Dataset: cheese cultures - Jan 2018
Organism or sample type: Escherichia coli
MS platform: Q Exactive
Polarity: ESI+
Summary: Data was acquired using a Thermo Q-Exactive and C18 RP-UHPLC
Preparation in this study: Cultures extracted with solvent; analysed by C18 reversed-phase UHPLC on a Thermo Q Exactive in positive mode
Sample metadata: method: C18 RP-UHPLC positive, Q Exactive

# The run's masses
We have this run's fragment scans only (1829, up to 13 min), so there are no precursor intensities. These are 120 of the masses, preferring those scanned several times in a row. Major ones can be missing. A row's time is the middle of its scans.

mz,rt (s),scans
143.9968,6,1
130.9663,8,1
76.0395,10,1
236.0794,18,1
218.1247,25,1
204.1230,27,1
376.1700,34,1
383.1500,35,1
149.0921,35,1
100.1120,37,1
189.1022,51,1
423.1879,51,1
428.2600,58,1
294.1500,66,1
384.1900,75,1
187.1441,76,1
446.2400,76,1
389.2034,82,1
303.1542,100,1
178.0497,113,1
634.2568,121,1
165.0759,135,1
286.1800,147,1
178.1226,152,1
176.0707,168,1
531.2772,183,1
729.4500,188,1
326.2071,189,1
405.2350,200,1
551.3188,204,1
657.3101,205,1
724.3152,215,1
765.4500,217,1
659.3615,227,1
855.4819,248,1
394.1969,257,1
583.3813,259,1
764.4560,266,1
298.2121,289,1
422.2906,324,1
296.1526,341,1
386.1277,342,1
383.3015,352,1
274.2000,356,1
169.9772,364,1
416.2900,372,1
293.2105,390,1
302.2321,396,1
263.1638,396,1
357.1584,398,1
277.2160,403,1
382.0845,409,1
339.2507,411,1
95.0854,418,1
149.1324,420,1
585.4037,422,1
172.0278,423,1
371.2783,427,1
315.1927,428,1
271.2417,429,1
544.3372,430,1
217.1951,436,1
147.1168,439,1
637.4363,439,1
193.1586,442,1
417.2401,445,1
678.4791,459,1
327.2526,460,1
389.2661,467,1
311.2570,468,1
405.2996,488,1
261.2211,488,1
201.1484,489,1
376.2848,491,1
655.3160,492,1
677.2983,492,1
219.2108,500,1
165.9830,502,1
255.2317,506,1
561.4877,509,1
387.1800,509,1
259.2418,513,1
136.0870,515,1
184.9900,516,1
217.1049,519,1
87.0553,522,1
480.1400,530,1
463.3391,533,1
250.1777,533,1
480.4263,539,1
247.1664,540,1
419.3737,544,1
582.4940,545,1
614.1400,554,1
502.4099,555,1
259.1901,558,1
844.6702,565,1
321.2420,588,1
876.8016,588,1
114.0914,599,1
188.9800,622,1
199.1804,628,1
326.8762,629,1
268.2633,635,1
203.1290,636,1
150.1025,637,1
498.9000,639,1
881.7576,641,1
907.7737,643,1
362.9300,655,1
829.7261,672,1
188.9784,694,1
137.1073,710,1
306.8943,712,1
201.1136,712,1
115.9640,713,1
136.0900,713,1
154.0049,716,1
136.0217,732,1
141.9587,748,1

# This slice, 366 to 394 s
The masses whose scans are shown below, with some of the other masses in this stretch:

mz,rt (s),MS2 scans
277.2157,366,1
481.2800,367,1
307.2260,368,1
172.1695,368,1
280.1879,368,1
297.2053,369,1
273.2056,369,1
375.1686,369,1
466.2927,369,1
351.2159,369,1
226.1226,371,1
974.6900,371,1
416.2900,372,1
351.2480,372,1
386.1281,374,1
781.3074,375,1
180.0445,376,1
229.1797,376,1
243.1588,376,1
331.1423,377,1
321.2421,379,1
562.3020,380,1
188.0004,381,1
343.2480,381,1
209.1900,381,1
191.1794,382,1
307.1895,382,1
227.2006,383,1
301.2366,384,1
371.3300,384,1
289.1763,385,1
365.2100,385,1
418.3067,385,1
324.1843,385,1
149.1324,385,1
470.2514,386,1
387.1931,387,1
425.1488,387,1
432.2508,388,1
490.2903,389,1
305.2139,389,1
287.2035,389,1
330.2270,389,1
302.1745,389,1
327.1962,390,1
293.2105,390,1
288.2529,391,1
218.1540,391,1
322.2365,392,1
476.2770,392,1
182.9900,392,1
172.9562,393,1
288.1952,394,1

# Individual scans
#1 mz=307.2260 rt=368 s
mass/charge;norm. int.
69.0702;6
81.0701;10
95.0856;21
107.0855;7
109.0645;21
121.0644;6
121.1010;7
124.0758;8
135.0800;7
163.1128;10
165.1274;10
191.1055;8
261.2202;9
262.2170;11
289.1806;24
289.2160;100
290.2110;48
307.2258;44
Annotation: Ion formula C19H31O3+; adduct and structure open. Confidence 0.93.
Annotated peaks:
  69.0702: C5H9+
  81.0701: C6H9+
  95.0856: C7H11+
  107.0855: C8H11+
  109.0645: C7H9O+
  121.0644: C8H9O+
  121.1010: C9H13+
  135.0800: C9H11O+
  165.1274: C11H17O+
  261.2202: C18H29O+ (loss of CH2O2)
  289.2160: C19H29O2+ (loss of H2O)
  307.2258: C19H31O3+ (precursor)
Candidates for C19H30O3 [M+H]+, with the chance of each:
  Oxandrolone, CC12COC(=O)CC1CCC1C2CCC2(C)C1CCC2(C)O, p=0.28
  not listed, p=0.72

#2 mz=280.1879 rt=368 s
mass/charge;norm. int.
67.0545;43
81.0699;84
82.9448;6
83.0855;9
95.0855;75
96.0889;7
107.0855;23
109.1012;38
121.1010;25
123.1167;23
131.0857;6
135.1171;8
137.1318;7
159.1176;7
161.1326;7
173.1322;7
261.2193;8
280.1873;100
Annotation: C14H27NNaO3+; most likely C14H27NO3 as [M+Na]+. No structure assigned. Another ion of the same compound would help confirm this. Confidence 0.87.
Annotated peaks:
  67.0545: C5H7+
  81.0699: C6H9+
  83.0855: C6H11+
  95.0855: C7H11+
  107.0855: C8H11+
  109.1012: C8H13+
  121.1010: C9H13+
  123.1167: C9H15+
  131.0857: C10H11+
  135.1171: C10H15+
  137.1318: C10H17+
  159.1176: C12H15+
  161.1326: C12H17+
  173.1322: C13H17+
  280.1873: C14H27NNaO3+ (precursor)

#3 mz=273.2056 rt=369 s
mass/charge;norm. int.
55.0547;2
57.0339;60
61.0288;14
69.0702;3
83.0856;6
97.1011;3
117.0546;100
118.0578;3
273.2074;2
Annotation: C15H29O4+; most likely C15H28O4 as [M+H]+. No structure assigned. Confidence 0.94.
Annotated peaks:
  57.0339: C3H5O+
  61.0288: C2H5O2+
  83.0856: C6H11+
  117.0546: C5H9O3+
  273.2074: C15H29O4+ (precursor)
Candidates for C15H28O4 [M+H]+, with the chance of each:
  (2-nonyl-1,3-dioxolan-4-yl)methyl acetate, CCCCCCCCCC1OCC(COC(C)=O)O1, p=0.43
  not listed, p=0.57

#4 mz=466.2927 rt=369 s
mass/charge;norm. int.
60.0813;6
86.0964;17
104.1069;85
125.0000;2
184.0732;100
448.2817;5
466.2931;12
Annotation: Fragments are those of a lysophosphatidylcholine. Mass fits LPC 14:1, C22H44NO7P, as [M+H]+.
Annotated peaks:
  60.0813: C3H10N+
  86.0964: C5H12N+
  104.1069: C5H14NO+
  184.0732: C5H15NO4P+
  448.2817: C22H43NO6P+ (loss of H2O)
  466.2931: C22H45NO7P+ (precursor)

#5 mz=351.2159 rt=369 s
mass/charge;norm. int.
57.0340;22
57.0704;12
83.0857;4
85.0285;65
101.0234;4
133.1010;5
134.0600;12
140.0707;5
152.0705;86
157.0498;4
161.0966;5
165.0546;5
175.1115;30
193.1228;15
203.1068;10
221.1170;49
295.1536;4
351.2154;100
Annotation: Ion formula C20H31O5+; adduct and structure open. Confidence 0.99.
Annotated peaks:
  57.0340: C3H5O+
  57.0704: C4H9+
  83.0857: C6H11+
  85.0285: C4H5O2+
  101.0234: C4H5O3+
  133.1010: C10H13+
  157.0498: C7H9O4+
  161.0966: C11H13O+
  165.0546: C9H9O3+
  175.1115: C12H15O+
  193.1228: C12H17O2+
  203.1068: C13H15O2+
  221.1170: C13H17O3+
  295.1536: C16H23O5+ (loss of C4H8)
  351.2154: C20H31O5+ (precursor)

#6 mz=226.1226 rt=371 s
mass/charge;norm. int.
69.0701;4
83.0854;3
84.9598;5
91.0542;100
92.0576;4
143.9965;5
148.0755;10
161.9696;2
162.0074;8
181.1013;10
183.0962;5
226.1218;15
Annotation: Ion formula C15H16NO+; adduct and structure open. Confidence 1.00.
Annotated peaks:
  91.0542: C7H7+
  148.0755: C9H10NO+ (loss of C6H6)
  181.1013: C14H13+ (loss of CH3NO)
  226.1218: C15H16NO+ (precursor)

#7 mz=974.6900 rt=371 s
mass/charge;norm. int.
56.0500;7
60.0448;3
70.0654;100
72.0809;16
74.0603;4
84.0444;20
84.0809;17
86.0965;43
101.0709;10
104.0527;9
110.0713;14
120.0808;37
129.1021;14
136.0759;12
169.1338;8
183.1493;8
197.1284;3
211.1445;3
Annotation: Small ions: 169.1338 C9H17N2O+, 136.0759 C8H10NO+, 129.1021 C6H13N2O+, 120.0808 C8H10N+, 110.0713 C5H8N3+, 101.0709 C4H9N2O+, 86.0965 C5H12N+, 84.0809 C5H10N+, 84.0444 C4H6NO+, 72.0809 C4H10N+, 70.0654 C4H8N+, 56.0500 C3H6N+.

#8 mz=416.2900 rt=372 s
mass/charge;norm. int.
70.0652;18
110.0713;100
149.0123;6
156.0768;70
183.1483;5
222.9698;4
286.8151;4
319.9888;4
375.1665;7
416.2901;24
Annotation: A weak lead: FA 18:3 amide of histidine, C24H37N3O3, [M+H]+. Confidence 0.51.
Annotated peaks:
  70.0652: C4H8N+
  110.0713: C5H8N3+
  156.0768: C6H10N3O2+
  183.1483: C10H19N2O+
  416.2901: C24H38N3O3+ (precursor)

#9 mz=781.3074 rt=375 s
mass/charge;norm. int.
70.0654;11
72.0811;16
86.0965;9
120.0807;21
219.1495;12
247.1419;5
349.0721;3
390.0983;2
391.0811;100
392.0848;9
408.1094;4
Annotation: Small ions: 120.0807 C8H10N+, 86.0965 C5H12N+, 72.0811 C4H10N+, 70.0654 C4H8N+.

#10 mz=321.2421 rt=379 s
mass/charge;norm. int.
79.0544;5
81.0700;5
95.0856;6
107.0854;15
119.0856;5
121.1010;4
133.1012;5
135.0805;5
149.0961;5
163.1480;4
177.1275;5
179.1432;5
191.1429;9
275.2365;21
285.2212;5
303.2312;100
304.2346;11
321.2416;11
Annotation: [M+H]+ of C20H32O3; a weak lead is 12,15-Epoxy-13,14-dimethyloctadeca-12,14,16-trienoic acid, CC=Cc1oc(CCCCCCCCCCC(=O)O)c(C)c1C or something close to it. Confidence 0.55.
Annotated peaks:
  79.0544: C6H7+
  81.0700: C6H9+
  95.0856: C7H11+
  107.0854: C8H11+
  119.0856: C9H11+
  133.1012: C10H13+
  135.0805: C9H11O+
  149.0961: C10H13O+
  163.1480: C12H19+
  177.1275: C12H17O+
  179.1432: C12H19O+
  191.1429: C13H19O+
  275.2365: C19H31O+ (loss of CH2O2)
  285.2212: C20H29O+ (loss of 2 H2O)
  303.2312: C20H31O2+ (loss of H2O)
  321.2416: C20H33O3+ (precursor)

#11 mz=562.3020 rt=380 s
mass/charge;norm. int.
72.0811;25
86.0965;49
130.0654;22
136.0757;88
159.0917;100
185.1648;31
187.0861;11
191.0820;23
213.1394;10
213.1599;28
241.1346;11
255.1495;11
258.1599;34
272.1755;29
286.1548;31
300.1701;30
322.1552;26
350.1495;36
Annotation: C31H40N5O5+; most likely C31H39N5O5 as [M+H]+. No structure assigned. Confidence 0.99. Class: Carboxylic acids and derivatives.
Annotated peaks:
  72.0811: C4H10N+
  86.0965: C5H12N+
  130.0654: C9H8N+
  136.0757: C8H10NO+
  159.0917: C10H11N2+
  185.1648: C10H21N2O+
  187.0861: C11H11N2O+
  191.0820: C10H11N2O2+
  213.1394: C14H17N2+
  213.1599: C11H21N2O2+
  255.1495: C16H19N2O+
  258.1599: C15H20N3O+
  272.1755: C16H22N3O+
  286.1548: C16H20N3O2+
  300.1701: C17H22N3O2+
  322.1552: C19H20N3O2+
  350.1495: C20H20N3O3+

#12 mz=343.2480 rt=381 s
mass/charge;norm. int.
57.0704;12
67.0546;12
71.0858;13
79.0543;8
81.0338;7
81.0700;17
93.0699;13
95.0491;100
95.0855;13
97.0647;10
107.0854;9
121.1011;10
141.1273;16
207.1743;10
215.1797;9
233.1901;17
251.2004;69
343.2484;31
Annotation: Ion formula C19H35O5+; adduct and structure open. Confidence 0.99.
Annotated peaks:
  57.0704: C4H9+
  67.0546: C5H7+
  71.0858: C5H11+
  79.0543: C6H7+
  81.0338: C5H5O+
  81.0700: C6H9+
  93.0699: C7H9+
  95.0491: C6H7O+
  95.0855: C7H11+
  97.0647: C6H9O+
  107.0854: C8H11+
  121.1011: C9H13+
  141.1273: C9H17O+
  207.1743: C14H23O+
  215.1797: C16H23+
  233.1901: C16H25O+
  251.2004: C16H27O2+ (loss of C3H8O3)
  343.2484: C19H35O5+ (precursor)

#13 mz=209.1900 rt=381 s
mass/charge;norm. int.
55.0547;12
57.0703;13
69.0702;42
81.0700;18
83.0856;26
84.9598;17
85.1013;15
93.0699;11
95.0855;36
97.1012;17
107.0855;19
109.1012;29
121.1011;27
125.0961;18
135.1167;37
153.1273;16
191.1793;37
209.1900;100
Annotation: Ion formula C14H25O+; adduct and structure open. Confidence 1.00. Class: Fatty Acyls.
Annotated peaks:
  55.0547: C4H7+
  57.0703: C4H9+
  69.0702: C5H9+
  81.0700: C6H9+
  83.0856: C6H11+
  85.1013: C6H13+
  93.0699: C7H9+
  95.0855: C7H11+
  97.1012: C7H13+
  107.0855: C8H11+
  109.1012: C8H13+
  121.1011: C9H13+ (loss of C5H12O)
  125.0961: C8H13O+ (loss of C6H12)
  135.1167: C10H15+ (loss of C4H10O)
  153.1273: C10H17O+ (loss of C4H8)
  191.1793: C14H23+ (loss of H2O)
  209.1900: C14H25O+ (precursor)

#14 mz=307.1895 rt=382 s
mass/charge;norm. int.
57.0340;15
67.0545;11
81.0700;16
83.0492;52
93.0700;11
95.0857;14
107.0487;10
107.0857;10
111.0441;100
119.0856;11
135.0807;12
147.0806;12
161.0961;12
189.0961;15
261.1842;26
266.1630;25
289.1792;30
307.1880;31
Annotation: Ion formula C18H27O4+; adduct and structure open. Confidence 0.99.
Annotated peaks:
  57.0340: C3H5O+
  67.0545: C5H7+
  81.0700: C6H9+
  83.0492: C5H7O+
  93.0700: C7H9+
  95.0857: C7H11+
  107.0487: C7H7O+
  107.0857: C8H11+
  111.0441: C6H7O2+
  119.0856: C9H11+
  135.0807: C9H11O+
  147.0806: C10H11O+
  161.0961: C11H13O+
  261.1842: C17H25O2+ (loss of CH2O2)
  289.1792: C18H25O3+ (loss of H2O)
  307.1880: C18H27O4+ (precursor)

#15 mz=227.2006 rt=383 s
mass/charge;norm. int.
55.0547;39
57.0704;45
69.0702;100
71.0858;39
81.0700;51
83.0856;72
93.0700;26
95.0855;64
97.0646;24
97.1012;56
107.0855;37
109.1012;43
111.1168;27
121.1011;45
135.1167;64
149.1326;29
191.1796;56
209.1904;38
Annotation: Ion formula C14H27O2+; adduct and structure open. Confidence 1.00.
Annotated peaks:
  55.0547: C4H7+
  57.0704: C4H9+
  69.0702: C5H9+
  71.0858: C5H11+
  81.0700: C6H9+
  83.0856: C6H11+
  93.0700: C7H9+
  95.0855: C7H11+
  97.0646: C6H9O+
  97.1012: C7H13+
  107.0855: C8H11+
  109.1012: C8H13+
  111.1168: C8H15+
  121.1011: C9H13+
  149.1326: C11H17+
  191.1796: C14H23+ (loss of 2 H2O)
  209.1904: C14H25O+ (loss of H2O)

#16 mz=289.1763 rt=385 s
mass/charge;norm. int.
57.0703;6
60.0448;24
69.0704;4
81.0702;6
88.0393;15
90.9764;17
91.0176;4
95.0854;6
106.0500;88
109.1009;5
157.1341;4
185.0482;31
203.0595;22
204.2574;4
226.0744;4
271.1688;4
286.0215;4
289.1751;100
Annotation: Small ions: 109.1009 C8H13+, 106.0500 C3H8NO3+, 95.0854 C7H11+, 88.0393 C3H6NO2+, 81.0702 C6H9+, 69.0704 C5H9+, 60.0448 C2H6NO+, 57.0703 C4H9+.

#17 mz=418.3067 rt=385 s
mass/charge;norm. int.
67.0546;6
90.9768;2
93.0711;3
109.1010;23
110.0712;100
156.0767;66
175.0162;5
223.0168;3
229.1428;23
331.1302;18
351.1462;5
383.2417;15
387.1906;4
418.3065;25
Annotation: Candidate ion formulas, none certain: C24H40N3O3+ 0.51. If right, neutral C24H39N3O3, [M+H]+. If C24H40N3O3+: peaks explained: 156.0767 C6H10N3O2+, 110.0712 C5H8N3+, 109.1010 C8H13+, 67.0546 C5H7+.

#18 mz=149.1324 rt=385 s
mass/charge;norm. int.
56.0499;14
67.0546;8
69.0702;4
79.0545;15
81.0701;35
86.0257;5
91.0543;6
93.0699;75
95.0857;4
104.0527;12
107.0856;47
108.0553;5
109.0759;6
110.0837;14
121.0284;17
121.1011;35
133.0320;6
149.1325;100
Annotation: Ion formula C11H17+; adduct and structure open. Confidence 1.00.
Annotated peaks:
  67.0546: C5H7+ (loss of C6H10)
  69.0702: C5H9+ (loss of C6H8)
  79.0545: C6H7+ (loss of C5H10)
  81.0701: C6H9+ (loss of C5H8)
  91.0543: C7H7+ (loss of C4H10)
  93.0699: C7H9+ (loss of C4H8)
  95.0857: C7H11+ (loss of C4H6)
  107.0856: C8H11+ (loss of C3H6)
  121.1011: C9H13+ (loss of C2H4)
  149.1325: C11H17+ (precursor)

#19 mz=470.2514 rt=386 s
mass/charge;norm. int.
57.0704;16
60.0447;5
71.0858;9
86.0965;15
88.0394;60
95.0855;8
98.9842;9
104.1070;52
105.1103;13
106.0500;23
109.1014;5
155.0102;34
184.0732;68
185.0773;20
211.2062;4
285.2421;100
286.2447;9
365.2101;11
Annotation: A weak lead: LPS 14:0, C20H40NO9P, [M+H]+. Confidence 0.59.
Annotated peaks:
  57.0704: C4H9+
  60.0447: C2H6NO+
  71.0858: C5H11+
  86.0965: C5H12N+
  88.0394: C3H6NO2+
  95.0855: C7H11+
  98.9842: H4O4P+
  104.1070: C5H14NO+
  106.0500: C3H8NO3+
  109.1014: C8H13+
  155.0102: C3H8O5P+
  184.0732: C5H15NO4P+
  211.2062: C14H27O+
  285.2421: C17H33O3+
  365.2101: C17H34O6P+

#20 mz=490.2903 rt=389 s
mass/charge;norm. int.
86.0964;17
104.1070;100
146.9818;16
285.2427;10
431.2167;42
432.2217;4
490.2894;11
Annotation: C22H46NO7P, seen as [M+Na]+: LPC 14:0. The spectrum gives chain length, not branching or attachment site.
Annotated peaks:
  86.0964: C5H12N+
  104.1070: C5H14NO+
  146.9818: C2H5NaO4P+
  285.2427: C17H33O3+
  431.2167: C19H37NaO7P+ (loss of C3H9N)
  490.2894: C22H46NNaO7P+ (precursor)

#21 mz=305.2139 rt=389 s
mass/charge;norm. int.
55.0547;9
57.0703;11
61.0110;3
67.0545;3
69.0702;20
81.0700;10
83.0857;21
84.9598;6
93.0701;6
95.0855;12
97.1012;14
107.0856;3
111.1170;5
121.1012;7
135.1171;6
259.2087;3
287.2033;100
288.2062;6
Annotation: C16H33O3S+; most likely C16H32O3S as [M+H]+. No structure assigned. Confidence 0.96.
Annotated peaks:
  55.0547: C4H7+
  57.0703: C4H9+
  69.0702: C5H9+
  81.0700: C6H9+
  83.0857: C6H11+
  93.0701: C7H9+
  95.0855: C7H11+
  97.1012: C7H13+
  111.1170: C8H15+
  121.1012: C9H13+
  135.1171: C10H15+
  287.2033: C16H31O2S+ (loss of H2O)

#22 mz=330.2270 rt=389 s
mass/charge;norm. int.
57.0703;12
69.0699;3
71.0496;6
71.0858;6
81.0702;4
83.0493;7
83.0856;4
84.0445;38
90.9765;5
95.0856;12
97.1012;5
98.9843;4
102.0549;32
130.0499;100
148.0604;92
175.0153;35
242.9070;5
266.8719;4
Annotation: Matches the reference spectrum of glutamate dodecanoic acid. Formula C17H31NO5, ion [M+H]+, structure O=C(O)C(CCC(=O)O)NC(=O)CCCCCCCCCCC. Chain isomers are possible.
Annotated peaks:
  57.0703: C4H9+
  69.0699: C5H9+
  71.0858: C5H11+
  81.0702: C6H9+
  83.0856: C6H11+
  84.0445: C4H6NO+
  95.0856: C7H11+
  97.1012: C7H13+
  102.0549: C4H8NO2+
  130.0499: C5H8NO3+
  148.0604: C5H10NO4+

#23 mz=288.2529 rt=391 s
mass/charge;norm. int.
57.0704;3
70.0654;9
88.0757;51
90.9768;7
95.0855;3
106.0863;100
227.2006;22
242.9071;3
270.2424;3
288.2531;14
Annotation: [M+H]+ of Lauryl diethanolamide (C16H33NO3); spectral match. CCCCCCCCCCCC(=O)N(CCO)CCO The spectrum does not place double bonds or branches.
Annotated peaks:
  57.0704: C4H9+
  70.0654: C4H8N+
  88.0757: C4H10NO+
  95.0855: C7H11+
  106.0863: C4H12NO2+
  227.2006: C14H27O2+ (loss of C2H7NO)
  270.2424: C16H32NO2+ (loss of H2O)
  288.2531: C16H34NO3+ (precursor)

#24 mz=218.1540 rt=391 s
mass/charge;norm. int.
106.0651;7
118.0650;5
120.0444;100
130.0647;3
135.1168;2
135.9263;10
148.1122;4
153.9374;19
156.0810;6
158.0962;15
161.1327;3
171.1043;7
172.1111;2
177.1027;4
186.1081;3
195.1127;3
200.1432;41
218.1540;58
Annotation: Ion formula C14H20NO+; adduct and structure open. Confidence 0.99.
Annotated peaks:
  106.0651: C7H8N+
  118.0650: C8H8N+
  120.0444: C7H6NO+ (loss of C7H14)
  156.0810: C11H10N+
  158.0962: C11H12N+ (loss of C3H8O)
  200.1432: C14H18N+ (loss of H2O)
  218.1540: C14H20NO+ (precursor)

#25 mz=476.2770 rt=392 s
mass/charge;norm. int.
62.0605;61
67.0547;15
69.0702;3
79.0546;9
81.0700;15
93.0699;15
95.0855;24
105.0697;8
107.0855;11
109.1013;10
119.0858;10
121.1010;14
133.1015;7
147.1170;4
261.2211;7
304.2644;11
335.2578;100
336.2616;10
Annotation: LPE 18:3, C23H42NO7P, [M+H]+; lysophosphatidylethanolamine by its class-specific fragments.
Annotated peaks:
  62.0605: C2H8NO+
  67.0547: C5H7+
  79.0546: C6H7+
  81.0700: C6H9+
  93.0699: C7H9+
  95.0855: C7H11+
  105.0697: C8H9+
  107.0855: C8H11+
  109.1013: C8H13+
  119.0858: C9H11+
  121.1010: C9H13+
  133.1015: C10H13+
  261.2211: C18H29O+
  304.2644: C20H34NO+
  335.2578: C21H35O3+

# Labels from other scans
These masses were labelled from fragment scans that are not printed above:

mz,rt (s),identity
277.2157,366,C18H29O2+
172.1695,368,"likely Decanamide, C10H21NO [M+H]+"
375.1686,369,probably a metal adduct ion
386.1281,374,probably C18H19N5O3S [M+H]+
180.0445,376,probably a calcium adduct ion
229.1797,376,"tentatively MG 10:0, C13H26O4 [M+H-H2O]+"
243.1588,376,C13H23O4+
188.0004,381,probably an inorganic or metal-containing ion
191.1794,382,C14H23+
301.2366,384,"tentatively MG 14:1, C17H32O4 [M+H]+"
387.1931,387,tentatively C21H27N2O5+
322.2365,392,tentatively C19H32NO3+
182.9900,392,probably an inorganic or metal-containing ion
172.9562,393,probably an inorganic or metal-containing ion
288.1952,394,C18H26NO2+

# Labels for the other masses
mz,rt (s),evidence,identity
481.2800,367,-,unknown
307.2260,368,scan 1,C19H31O3+
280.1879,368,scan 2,probably C14H27NO3 [M+Na]+
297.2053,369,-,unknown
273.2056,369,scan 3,probably C15H28O4 [M+H]+
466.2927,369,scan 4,"LPC 14:1, C22H44NO7P [M+H]+"
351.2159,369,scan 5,C20H31O5+
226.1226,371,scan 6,C15H16NO+
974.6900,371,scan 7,unknown
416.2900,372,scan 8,"tentatively FA 18:3 amide of histidine, C24H37N3O3 [M+H]+"
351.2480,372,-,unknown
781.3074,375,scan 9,unknown
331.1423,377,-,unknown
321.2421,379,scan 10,"tentatively 12,15-Epoxy-13,14-dimethyloctadeca-12,14,16-trienoic acid or an isomer, C20H32O3 [M+H]+"
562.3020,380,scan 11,probably C31H39N5O5 [M+H]+
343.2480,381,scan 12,C19H35O5+
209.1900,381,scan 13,C14H25O+
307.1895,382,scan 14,C18H27O4+
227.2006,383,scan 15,C14H27O2+
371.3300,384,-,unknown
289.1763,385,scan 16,unknown
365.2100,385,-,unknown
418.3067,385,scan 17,unknown
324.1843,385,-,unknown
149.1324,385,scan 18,C11H17+
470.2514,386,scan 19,"tentatively LPS 14:0, C20H40NO9P [M+H]+"
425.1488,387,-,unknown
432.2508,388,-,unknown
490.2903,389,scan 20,"putatively LPC 14:0, C22H46NO7P [M+Na]+"
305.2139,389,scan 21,probably C16H32O3S [M+H]+
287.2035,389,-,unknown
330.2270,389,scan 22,"putatively glutamate dodecanoic acid or an isomer, C17H31NO5 [M+H]+"
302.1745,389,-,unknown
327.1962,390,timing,probably [M+Na]+ of the molecule that gives 305.2139 (C16H32O3S)
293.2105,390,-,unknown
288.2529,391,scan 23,"putatively Lauryl diethanolamide or an isomer, C16H33NO3 [M+H]+, usually a lab contaminant"
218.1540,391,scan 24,C14H20NO+
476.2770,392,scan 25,"LPE 18:3, C23H42NO7P [M+H]+"

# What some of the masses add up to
- At 389 s, 2 masses probably come from one molecule, C16H32O3S: 305.2139 [M+H]+ and 327.1962 [M+Na]+.